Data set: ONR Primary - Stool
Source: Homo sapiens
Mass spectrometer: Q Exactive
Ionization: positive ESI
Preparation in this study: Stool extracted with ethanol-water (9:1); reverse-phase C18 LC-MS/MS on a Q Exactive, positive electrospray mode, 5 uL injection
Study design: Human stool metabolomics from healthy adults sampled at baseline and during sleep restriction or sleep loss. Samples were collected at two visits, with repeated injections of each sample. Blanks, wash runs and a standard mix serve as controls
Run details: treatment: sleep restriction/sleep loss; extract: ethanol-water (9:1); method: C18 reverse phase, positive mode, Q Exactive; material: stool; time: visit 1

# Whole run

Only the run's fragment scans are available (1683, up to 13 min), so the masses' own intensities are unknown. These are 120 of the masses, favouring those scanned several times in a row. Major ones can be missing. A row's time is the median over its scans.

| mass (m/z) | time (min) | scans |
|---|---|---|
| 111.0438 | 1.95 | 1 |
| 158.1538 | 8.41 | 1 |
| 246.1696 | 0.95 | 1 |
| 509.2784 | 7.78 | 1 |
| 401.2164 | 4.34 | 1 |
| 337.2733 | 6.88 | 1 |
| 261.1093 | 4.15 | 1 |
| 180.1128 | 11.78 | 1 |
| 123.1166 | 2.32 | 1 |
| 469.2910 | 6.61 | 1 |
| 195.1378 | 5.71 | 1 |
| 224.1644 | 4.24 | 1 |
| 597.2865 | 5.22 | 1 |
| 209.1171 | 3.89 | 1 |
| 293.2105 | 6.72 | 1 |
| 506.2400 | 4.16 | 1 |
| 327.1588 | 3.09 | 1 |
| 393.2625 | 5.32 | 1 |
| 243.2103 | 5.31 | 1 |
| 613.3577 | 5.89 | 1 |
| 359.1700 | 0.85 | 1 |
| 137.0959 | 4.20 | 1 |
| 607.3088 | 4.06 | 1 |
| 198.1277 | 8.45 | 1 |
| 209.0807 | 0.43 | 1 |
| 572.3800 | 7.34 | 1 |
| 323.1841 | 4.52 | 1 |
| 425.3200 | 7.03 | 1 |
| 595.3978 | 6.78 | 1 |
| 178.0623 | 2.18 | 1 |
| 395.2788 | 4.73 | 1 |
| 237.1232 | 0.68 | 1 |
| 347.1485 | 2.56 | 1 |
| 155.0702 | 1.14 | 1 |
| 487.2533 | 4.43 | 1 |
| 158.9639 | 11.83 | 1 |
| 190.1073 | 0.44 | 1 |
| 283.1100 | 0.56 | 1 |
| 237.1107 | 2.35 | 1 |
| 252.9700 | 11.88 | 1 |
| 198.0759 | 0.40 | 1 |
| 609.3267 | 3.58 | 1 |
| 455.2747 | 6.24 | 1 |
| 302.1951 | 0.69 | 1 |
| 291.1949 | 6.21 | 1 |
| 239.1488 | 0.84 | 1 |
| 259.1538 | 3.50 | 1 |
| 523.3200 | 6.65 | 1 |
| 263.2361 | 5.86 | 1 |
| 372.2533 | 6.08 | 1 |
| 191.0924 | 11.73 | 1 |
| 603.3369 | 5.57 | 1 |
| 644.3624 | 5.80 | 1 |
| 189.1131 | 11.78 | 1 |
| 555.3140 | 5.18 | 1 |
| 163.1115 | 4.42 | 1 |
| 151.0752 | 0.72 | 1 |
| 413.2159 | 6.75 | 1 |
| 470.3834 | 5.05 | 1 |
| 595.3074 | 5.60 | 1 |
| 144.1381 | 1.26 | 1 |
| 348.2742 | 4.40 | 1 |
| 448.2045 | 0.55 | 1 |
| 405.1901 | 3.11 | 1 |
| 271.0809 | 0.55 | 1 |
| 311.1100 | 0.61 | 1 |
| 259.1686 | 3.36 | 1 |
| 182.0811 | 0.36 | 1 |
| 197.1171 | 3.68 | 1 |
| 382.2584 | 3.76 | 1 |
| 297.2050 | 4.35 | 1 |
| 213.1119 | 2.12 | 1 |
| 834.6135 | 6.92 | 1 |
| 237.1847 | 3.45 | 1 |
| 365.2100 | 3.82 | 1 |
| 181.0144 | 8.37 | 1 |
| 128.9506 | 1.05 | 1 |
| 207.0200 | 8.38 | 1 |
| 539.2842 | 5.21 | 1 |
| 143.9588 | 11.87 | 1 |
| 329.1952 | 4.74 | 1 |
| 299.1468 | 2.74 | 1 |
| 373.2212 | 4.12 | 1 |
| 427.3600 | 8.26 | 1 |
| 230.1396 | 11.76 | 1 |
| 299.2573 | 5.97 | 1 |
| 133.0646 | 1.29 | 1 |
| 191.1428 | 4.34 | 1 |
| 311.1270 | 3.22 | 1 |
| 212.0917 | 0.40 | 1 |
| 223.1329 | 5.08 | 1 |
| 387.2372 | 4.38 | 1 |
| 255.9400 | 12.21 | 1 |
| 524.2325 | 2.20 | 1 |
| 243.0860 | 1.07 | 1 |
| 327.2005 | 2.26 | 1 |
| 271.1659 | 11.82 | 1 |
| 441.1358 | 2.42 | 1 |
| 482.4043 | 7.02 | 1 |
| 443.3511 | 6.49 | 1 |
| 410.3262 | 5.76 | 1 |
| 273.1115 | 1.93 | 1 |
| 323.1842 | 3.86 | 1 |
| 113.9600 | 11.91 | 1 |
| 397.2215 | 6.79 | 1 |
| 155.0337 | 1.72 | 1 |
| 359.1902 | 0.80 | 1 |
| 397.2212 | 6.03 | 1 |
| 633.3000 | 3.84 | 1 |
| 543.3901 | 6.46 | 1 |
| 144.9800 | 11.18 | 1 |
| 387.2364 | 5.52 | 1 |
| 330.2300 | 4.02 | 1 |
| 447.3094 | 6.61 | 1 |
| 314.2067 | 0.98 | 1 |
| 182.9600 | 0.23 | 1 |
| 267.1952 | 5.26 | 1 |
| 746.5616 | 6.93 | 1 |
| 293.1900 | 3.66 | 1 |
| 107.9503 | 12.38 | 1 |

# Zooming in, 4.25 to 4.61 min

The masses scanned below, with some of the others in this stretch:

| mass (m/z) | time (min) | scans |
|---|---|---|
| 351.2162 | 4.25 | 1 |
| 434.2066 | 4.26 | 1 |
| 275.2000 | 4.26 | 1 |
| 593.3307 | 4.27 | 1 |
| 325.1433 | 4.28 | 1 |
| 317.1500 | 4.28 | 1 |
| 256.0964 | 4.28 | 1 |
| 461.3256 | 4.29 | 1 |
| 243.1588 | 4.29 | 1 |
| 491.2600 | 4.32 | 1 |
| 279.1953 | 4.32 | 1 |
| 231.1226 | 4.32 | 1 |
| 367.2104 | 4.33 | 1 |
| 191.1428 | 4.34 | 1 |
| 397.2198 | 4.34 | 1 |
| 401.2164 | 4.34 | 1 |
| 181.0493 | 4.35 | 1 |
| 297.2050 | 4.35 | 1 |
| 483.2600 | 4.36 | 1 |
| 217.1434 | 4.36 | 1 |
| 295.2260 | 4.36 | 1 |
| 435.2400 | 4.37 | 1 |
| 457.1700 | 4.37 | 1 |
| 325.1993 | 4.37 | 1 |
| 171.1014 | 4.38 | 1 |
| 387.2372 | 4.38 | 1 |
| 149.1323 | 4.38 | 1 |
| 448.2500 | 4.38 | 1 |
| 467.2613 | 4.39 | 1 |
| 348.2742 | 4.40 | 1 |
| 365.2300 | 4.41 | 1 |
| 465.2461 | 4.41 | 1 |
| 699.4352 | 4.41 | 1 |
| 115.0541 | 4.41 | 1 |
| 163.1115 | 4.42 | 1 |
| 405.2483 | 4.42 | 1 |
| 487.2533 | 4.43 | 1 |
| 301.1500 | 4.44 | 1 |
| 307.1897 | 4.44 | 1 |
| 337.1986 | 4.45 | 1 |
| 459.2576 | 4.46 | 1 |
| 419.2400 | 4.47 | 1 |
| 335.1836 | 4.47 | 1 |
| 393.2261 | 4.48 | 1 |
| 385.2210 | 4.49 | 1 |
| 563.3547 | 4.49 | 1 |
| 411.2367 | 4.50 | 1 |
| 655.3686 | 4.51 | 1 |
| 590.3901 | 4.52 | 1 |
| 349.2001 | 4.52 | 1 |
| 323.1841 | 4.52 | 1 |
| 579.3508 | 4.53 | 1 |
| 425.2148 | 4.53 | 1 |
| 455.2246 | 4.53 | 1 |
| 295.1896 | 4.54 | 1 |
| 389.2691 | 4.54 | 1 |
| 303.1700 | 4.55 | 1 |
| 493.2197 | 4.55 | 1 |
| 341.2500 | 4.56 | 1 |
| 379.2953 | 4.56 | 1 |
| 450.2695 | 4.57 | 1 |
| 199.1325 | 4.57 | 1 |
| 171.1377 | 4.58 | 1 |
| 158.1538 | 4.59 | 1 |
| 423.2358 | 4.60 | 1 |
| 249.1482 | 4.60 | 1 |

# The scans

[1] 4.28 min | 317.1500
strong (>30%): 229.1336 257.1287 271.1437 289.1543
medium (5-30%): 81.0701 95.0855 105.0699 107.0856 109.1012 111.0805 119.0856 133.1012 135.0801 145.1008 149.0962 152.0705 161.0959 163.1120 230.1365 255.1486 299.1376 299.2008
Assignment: Peaks explained: 289.1543 C16H21N2O3+, 271.1437 C16H19N2O2+, 229.1336 C14H17N2O+. Composition C17H21N2O4+; not identified further. (p = 0.99)

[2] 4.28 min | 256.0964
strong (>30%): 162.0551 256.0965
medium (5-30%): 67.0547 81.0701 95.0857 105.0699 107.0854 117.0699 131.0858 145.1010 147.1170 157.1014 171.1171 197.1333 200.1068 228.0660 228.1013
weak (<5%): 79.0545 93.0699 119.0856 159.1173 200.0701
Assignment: Precursor loses CO to 228.1013, C2H4 to 228.0660. Tentative composition C15H14NO3+. A better scan would help confirm this. (p = 0.81)

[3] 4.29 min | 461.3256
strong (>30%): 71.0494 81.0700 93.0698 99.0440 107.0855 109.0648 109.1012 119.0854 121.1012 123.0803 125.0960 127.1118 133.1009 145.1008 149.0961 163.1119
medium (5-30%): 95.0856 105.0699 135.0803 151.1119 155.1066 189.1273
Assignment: Composition C28H45O5+; not identified further. (p = 0.93)

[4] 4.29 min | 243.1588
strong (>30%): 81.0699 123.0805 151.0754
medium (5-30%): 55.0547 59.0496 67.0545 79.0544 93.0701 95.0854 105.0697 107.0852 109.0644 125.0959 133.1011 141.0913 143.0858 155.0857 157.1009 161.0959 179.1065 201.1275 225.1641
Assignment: Fragments: 123.0805 C8H11O+, 95.0854 C7H11+, 81.0699 C6H9+. Likely formula C13H22O4 ([M+H]+, ion C13H23O4+). (p = 0.90)

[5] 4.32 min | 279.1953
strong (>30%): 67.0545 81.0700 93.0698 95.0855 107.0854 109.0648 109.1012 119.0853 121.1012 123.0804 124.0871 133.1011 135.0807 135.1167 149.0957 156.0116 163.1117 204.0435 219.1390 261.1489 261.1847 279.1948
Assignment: Composition C17H27O3+; not identified further. (p = 0.99)

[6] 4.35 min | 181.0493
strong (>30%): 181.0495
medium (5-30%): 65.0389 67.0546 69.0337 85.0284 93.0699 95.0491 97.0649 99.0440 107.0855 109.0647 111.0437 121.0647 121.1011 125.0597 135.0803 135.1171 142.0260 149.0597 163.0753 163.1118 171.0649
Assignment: Precursor loses C3H2O3 to 95.0491. By mass alone: 121.0647 C8H9O+, 99.0440 C5H7O2+, 95.0491 C6H7O+, 93.0699 C7H9+, 65.0389 C5H5+.

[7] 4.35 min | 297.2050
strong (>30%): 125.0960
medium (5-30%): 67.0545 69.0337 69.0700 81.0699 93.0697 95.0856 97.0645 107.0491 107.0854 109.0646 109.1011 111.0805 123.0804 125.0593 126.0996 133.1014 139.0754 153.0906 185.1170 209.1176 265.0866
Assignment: Tentative composition C17H29O4+. (p = 0.81)

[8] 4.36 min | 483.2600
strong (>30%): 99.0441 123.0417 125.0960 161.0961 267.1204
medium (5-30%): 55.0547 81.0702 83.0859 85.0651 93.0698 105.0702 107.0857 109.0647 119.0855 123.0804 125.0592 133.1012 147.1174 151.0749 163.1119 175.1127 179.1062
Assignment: By mass alone: 125.0960 C8H13O+, 119.0855 C9H11+, 107.0857 C8H11+, 105.0702 C8H9+, 99.0441 C5H7O2+.

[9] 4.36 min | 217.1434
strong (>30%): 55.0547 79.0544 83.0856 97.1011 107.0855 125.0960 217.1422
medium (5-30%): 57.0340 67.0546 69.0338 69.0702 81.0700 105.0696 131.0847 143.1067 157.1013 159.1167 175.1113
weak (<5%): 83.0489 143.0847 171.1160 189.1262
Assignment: Tentatively the lipid MG 8:0;O (C11H22O5, [M+H-H2O]+). (p = 0.92)

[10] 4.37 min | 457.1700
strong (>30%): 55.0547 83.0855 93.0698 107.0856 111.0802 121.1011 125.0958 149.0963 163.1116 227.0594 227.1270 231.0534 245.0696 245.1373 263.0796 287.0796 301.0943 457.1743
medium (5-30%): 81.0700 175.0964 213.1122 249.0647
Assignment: By mass alone: 163.1116 C11H15O+, 125.0958 C8H13O+, 121.1011 C9H13+, 107.0856 C8H11+, 83.0855 C6H11+.

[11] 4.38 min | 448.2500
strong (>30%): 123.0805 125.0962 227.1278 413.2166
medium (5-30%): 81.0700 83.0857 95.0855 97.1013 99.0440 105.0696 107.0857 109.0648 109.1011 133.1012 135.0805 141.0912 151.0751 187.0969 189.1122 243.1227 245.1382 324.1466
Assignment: By mass alone: 125.0962 C8H13O+, 123.0805 C8H11O+, 99.0440 C5H7O2+, 97.1013 C7H13+, 95.0855 C7H11+.

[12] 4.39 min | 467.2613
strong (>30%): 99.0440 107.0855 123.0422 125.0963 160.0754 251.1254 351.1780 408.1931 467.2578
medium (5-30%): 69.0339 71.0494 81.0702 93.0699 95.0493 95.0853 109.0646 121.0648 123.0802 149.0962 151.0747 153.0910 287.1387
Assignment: By mass alone: 149.0962 C10H13O+, 125.0963 C8H13O+, 107.0855 C8H11+, 99.0440 C5H7O2+, 93.0699 C7H9+.

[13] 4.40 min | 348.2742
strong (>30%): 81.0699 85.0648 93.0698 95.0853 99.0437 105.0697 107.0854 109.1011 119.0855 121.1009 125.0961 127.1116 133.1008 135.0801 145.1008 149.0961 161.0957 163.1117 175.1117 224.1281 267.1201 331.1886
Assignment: Tentative composition C18H38NO5+. A better scan would help confirm this. (p = 0.84)

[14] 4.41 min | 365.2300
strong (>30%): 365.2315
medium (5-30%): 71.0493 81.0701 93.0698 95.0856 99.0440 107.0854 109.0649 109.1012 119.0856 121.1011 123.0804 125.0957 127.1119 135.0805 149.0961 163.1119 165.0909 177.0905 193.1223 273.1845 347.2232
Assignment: Tentative composition C21H33O5+. (p = 0.72)

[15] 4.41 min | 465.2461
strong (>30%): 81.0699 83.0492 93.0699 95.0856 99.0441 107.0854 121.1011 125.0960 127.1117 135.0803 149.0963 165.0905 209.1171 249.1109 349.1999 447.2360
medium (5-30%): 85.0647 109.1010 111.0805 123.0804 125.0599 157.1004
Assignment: Precursor loses H2O to 447.2360. By mass alone: 125.0960 C8H13O+, 107.0854 C8H11+, 99.0441 C5H7O2+, 95.0856 C7H11+, 93.0699 C7H9+. Candidate ion formulas, none certain: C25H37O8+ 0.63. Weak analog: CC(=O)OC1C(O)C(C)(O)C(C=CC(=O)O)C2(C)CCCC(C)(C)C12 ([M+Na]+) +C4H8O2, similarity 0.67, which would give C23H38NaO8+.

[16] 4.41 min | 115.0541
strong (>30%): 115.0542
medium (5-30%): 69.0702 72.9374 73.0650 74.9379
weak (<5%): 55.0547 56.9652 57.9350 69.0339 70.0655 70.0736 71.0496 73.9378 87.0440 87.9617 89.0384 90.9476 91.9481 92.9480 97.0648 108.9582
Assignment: By mass alone: 89.0384 C7H5+.

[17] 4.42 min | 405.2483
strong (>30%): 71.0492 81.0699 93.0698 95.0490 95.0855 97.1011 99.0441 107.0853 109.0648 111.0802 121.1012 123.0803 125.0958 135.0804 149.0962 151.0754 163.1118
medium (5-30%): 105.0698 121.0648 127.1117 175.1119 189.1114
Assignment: Likely formula C20H36O8 ([M+H]+, ion C20H37O8+). (p = 0.79)

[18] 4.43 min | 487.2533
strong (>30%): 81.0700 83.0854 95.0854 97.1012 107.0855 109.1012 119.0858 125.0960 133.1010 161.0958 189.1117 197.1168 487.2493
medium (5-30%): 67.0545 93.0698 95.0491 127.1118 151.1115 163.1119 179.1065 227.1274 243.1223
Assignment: By mass alone: 133.1010 C10H13+, 125.0960 C8H13O+, 109.1012 C8H13+, 107.0855 C8H11+, 97.1012 C7H13+. Candidate ion formulas, none certain: C24H39O10+ 0.88.

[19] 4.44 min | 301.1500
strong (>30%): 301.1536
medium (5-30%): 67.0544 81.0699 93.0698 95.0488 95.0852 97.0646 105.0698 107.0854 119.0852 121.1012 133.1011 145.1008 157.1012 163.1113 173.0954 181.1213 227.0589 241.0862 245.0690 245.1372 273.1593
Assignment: By mass alone: 163.1113 C11H15O+, 145.1008 C11H13+, 119.0852 C9H11+, 93.0698 C7H9+, 81.0699 C6H9+.

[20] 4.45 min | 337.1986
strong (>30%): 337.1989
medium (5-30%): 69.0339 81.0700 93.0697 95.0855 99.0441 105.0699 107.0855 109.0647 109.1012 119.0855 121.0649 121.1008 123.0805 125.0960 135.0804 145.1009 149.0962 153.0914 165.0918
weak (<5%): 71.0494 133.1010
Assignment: By mass alone: 123.0805 C8H11O+, 109.0647 C7H9O+, 107.0855 C8H11+, 99.0441 C5H7O2+, 93.0697 C7H9+. Candidate ion formulas, none certain: C17H30NaO5+ 0.16.

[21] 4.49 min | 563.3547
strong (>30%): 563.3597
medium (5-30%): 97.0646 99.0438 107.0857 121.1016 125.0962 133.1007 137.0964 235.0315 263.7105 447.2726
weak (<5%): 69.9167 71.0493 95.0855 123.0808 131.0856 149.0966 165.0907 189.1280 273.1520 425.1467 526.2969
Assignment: By mass alone: 133.1007 C10H13+, 125.0962 C8H13O+, 121.1016 C9H13+, 107.0857 C8H11+, 99.0438 C5H7O2+.

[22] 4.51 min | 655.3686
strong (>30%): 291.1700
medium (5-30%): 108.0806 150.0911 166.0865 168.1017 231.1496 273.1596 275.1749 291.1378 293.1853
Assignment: Likely formula C35H50N4O8 ([M+H]+, ion C35H51N4O8+). (p = 0.86) Class: Tetrapyrroles and derivatives.

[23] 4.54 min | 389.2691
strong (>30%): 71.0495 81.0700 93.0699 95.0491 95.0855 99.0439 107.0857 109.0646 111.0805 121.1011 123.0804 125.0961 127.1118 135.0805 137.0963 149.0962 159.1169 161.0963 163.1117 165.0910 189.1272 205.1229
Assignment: Composition C24H37O4+; not identified further. (p = 0.95) Class: Steroids and steroid derivatives. A better scan would help confirm this.

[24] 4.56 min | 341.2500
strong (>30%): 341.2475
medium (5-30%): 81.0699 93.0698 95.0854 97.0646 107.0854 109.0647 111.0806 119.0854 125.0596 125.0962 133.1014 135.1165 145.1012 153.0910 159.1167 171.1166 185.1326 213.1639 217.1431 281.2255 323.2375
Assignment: By mass alone: 135.1165 C10H15+, 125.0596 C7H9O2+, 107.0854 C8H11+, 93.0698 C7H9+, 81.0699 C6H9+.

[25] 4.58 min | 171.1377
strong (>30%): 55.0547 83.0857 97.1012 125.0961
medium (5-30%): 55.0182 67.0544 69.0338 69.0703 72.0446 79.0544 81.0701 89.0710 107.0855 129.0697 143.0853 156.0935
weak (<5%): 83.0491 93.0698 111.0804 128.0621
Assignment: Composition C10H19O2+; not identified further. (p = 1.00)

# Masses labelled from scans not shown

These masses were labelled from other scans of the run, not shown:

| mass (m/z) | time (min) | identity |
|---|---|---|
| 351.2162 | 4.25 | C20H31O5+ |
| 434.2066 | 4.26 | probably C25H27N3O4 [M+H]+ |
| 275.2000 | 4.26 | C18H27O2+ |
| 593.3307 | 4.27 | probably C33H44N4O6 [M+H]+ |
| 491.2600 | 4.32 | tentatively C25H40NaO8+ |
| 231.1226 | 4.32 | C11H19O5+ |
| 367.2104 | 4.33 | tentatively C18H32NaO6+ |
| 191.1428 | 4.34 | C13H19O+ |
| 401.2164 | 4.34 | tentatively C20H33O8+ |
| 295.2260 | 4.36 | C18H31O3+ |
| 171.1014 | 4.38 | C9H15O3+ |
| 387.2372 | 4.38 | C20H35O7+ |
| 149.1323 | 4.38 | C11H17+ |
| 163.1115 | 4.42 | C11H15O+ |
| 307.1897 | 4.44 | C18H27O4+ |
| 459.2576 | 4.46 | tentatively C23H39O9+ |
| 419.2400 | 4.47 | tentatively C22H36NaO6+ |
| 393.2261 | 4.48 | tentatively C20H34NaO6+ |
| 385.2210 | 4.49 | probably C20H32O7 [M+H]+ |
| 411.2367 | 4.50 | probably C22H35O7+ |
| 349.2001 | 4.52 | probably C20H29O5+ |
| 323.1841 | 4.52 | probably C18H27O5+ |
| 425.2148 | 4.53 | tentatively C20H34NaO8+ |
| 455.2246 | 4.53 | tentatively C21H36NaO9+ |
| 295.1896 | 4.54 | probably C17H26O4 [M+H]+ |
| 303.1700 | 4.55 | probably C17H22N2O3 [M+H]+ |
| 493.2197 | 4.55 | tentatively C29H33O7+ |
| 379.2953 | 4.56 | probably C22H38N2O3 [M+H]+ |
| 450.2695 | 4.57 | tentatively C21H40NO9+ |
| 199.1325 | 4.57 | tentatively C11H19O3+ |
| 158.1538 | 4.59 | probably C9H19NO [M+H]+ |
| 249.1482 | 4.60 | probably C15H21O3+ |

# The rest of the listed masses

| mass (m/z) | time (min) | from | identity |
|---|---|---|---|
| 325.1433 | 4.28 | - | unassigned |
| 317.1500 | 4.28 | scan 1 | C17H21N2O4+ |
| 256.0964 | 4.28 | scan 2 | tentatively C15H14NO3+ |
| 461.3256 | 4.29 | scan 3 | C28H45O5+ |
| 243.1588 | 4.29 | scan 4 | probably C13H22O4 [M+H]+ |
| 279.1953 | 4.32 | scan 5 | C17H27O3+ |
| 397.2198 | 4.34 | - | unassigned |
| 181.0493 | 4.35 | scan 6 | unassigned |
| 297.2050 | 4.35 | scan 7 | tentatively C17H29O4+ |
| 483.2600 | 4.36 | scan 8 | unassigned |
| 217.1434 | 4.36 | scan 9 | tentatively MG 8:0;O, C11H22O5 [M+H-H2O]+ |
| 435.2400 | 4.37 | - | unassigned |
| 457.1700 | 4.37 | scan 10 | unassigned |
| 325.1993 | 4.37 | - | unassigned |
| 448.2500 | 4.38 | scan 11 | unassigned |
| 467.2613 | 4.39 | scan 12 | unassigned |
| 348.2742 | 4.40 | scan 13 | tentatively C18H38NO5+ |
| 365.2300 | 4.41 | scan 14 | tentatively C21H33O5+ |
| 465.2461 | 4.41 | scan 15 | unassigned |
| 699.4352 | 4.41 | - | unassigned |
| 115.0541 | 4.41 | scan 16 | unassigned |
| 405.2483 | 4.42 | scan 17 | probably C20H36O8 [M+H]+ |
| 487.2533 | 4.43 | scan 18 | unassigned |
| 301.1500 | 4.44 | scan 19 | unassigned |
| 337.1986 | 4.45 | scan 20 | unassigned |
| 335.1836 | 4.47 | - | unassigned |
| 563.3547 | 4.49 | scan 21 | unassigned |
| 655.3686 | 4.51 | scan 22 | probably C35H50N4O8 [M+H]+ |
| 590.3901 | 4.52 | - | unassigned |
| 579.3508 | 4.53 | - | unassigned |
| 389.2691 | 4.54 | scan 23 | probably C24H37O4+ |
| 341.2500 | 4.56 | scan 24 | unassigned |
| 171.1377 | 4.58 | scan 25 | C10H19O2+ |
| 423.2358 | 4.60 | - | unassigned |